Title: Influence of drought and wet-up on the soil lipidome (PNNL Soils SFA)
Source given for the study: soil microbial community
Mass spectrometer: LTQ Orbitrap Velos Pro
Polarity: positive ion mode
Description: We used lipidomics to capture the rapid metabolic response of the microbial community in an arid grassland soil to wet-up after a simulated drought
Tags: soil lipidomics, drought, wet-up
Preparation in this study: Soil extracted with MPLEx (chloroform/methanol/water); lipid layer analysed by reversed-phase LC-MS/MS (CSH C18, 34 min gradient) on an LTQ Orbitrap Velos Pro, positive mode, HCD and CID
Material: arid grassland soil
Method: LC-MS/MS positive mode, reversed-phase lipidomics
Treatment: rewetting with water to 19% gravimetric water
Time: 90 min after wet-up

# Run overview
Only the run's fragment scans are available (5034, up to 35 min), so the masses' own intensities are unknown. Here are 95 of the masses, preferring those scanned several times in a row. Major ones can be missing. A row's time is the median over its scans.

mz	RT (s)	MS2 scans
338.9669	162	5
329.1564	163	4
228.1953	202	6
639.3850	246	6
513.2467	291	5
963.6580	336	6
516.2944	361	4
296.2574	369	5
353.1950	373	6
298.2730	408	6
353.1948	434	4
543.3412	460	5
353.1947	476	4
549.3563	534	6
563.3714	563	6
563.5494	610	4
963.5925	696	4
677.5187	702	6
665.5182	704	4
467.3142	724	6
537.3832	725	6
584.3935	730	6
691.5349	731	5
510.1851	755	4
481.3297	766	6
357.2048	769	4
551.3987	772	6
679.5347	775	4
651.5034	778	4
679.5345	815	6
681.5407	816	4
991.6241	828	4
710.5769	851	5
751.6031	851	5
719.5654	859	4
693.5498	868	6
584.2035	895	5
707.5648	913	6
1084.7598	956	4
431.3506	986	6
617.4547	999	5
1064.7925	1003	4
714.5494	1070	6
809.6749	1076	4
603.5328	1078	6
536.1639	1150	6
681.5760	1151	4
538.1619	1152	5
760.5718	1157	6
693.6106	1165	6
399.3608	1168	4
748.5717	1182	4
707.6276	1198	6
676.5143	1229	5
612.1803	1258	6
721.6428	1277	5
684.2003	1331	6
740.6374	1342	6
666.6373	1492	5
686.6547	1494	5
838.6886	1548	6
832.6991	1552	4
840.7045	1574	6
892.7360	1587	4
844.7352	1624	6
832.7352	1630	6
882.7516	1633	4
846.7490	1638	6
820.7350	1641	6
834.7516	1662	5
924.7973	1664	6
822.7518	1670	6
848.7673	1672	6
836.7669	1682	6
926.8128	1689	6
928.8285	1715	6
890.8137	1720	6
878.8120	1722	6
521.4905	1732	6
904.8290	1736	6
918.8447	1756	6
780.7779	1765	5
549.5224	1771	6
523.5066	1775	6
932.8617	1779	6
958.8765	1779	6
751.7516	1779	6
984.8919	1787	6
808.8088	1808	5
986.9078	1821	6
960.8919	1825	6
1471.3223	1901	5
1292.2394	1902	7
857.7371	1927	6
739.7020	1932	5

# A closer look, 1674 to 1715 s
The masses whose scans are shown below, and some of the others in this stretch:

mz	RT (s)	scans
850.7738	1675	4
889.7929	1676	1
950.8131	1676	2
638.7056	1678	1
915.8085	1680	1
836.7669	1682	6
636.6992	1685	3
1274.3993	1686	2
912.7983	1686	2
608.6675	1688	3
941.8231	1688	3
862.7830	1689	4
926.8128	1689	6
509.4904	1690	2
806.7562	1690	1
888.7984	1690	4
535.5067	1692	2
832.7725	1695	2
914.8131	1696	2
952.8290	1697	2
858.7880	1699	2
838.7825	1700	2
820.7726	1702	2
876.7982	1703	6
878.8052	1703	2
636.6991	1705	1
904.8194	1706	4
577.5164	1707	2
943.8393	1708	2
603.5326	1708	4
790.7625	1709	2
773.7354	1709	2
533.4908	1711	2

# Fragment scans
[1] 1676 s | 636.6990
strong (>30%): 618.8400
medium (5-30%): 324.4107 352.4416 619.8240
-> Reads as inorganic or metal-containing ion. This scan alone may not settle the call.

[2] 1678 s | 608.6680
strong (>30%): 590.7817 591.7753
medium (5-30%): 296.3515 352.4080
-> Reads as inorganic or metal-containing ion. This scan alone may not settle the call.

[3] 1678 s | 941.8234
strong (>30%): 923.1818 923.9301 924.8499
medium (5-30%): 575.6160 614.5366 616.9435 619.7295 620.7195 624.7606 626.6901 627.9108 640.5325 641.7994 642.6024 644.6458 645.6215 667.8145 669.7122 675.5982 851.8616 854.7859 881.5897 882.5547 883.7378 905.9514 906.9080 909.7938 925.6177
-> Best ion formula, uncertain: C59H109N2O6+. Another ion of the same compound would help confirm this.

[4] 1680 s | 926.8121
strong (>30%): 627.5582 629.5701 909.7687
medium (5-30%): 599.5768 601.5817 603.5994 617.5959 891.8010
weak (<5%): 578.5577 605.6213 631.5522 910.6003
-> Best ion formula, uncertain: C59H108NO6+.

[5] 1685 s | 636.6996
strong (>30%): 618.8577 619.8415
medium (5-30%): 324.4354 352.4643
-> Reads as inorganic or metal-containing ion. This scan alone may not settle the call.

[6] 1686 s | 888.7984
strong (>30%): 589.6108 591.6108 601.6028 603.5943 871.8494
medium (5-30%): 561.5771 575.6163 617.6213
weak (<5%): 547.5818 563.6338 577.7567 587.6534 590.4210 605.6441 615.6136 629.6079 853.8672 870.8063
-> Best ion formula, uncertain: C56H106NO6+.

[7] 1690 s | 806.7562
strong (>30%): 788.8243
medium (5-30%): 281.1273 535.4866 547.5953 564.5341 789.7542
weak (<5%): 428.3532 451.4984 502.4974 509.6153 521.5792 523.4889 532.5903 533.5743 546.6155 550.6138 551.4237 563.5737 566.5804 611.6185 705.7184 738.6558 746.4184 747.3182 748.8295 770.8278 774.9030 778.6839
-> Best ion formula, uncertain: C51H100NO5+.

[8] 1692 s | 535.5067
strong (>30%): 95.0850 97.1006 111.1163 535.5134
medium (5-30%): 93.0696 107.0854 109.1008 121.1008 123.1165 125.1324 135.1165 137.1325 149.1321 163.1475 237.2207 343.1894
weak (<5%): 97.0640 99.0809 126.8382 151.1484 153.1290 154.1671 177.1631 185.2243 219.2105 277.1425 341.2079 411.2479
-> Fragments with one fitting formula: 123.1165 C9H15+, 111.1163 C8H15+, 109.1008 C8H13+, 97.1006 C7H13+, 95.0850 C7H11+. Candidate ion formulas, none certain: C35H67O3+, score 0.85. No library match.

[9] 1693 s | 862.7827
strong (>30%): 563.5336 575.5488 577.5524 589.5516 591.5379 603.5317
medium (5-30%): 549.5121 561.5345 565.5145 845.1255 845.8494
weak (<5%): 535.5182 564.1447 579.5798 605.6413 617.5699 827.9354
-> The ion is C54H104NO6+.

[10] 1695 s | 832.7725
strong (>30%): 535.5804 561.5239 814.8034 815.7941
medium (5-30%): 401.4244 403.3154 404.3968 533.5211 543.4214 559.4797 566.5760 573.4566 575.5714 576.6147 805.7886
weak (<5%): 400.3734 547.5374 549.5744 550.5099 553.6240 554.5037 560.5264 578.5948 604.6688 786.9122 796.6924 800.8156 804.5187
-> Fragment formulas: 561.5239 C37H69O3+, 535.5804 C37H75O+. Best ion formula, uncertain: C53H102NO5+.

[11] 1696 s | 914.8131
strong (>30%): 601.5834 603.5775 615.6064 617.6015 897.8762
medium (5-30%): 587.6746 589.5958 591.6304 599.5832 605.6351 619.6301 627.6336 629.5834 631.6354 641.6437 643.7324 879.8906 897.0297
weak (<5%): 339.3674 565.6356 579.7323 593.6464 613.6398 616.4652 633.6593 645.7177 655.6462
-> Best ion formula, uncertain: C58H108NO6+.

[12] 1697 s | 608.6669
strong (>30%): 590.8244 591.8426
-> Reads as inorganic or metal-containing ion. This scan alone may not settle the call.

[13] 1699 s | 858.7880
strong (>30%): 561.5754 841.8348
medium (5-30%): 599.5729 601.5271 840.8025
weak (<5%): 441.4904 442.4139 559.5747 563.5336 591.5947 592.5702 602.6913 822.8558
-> Best ion formula, uncertain: C55H104NO5+. This scan alone may not settle the call. Much of the strong signal is not assigned to this ion.

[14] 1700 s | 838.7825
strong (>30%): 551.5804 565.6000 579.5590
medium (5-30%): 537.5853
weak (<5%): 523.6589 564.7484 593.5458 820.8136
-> Best ion formula, uncertain: C52H104NO6+.

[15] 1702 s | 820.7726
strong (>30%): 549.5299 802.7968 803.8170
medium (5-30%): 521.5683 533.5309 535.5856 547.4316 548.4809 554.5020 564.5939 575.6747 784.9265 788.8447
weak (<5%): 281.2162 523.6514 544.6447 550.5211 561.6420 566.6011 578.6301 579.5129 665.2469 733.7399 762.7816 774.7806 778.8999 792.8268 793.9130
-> Best ion formula, uncertain: C52H102NO5+.

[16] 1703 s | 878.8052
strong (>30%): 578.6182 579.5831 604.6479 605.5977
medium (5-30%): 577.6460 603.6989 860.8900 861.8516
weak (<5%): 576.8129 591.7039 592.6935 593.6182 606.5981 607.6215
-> The ion is C55H106NO6+. What was isolated is the M+2 isotope of that ion.

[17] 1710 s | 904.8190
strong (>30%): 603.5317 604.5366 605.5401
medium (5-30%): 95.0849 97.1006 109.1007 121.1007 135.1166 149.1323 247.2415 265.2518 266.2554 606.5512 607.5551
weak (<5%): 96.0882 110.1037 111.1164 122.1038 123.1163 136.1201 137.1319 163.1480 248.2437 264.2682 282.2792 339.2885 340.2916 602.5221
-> The ion is C57H108NO6+. What was isolated is the M+2 isotope of that ion.

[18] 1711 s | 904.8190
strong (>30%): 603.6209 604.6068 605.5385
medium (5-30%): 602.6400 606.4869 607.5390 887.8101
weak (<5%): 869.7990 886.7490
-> Best ion formula, uncertain: C57H108NO6+. What was isolated is the M+2 isotope of that ion.

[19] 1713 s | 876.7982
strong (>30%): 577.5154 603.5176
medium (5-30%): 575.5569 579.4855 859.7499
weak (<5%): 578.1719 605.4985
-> Best ion formula, uncertain: C55H106NO6+.

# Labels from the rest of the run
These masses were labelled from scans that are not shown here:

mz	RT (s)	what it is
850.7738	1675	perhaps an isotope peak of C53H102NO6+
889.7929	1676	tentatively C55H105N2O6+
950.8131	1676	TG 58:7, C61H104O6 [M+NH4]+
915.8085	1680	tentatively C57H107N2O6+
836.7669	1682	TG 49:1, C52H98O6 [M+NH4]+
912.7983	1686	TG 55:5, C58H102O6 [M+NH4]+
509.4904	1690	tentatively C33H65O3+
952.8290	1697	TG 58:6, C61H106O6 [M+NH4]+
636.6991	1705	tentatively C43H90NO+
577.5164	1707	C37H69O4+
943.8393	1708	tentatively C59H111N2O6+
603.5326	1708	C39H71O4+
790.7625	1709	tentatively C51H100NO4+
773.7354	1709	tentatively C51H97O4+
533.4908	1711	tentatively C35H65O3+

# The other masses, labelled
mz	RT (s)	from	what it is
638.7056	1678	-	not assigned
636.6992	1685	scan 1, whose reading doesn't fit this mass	not assigned
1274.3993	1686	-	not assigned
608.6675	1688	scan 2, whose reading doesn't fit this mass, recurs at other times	not assigned (perhaps background, or a peak's tail)
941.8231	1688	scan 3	tentatively C59H109N2O6+
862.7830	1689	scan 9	probably C54H104NO6+
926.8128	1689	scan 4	tentatively C59H108NO6+
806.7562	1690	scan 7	tentatively C51H100NO5+
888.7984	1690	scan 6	tentatively C56H106NO6+
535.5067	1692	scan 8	not assigned
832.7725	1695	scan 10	tentatively C53H102NO5+
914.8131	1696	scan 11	tentatively C58H108NO6+
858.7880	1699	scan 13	tentatively C55H104NO5+ (the spectrum may be mixed)
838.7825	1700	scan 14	tentatively C52H104NO6+
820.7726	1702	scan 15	tentatively C52H102NO5+
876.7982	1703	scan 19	tentatively C55H106NO6+
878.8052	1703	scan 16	perhaps an isotope peak of C55H106NO6+
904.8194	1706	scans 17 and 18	perhaps an isotope peak of C57H108NO6+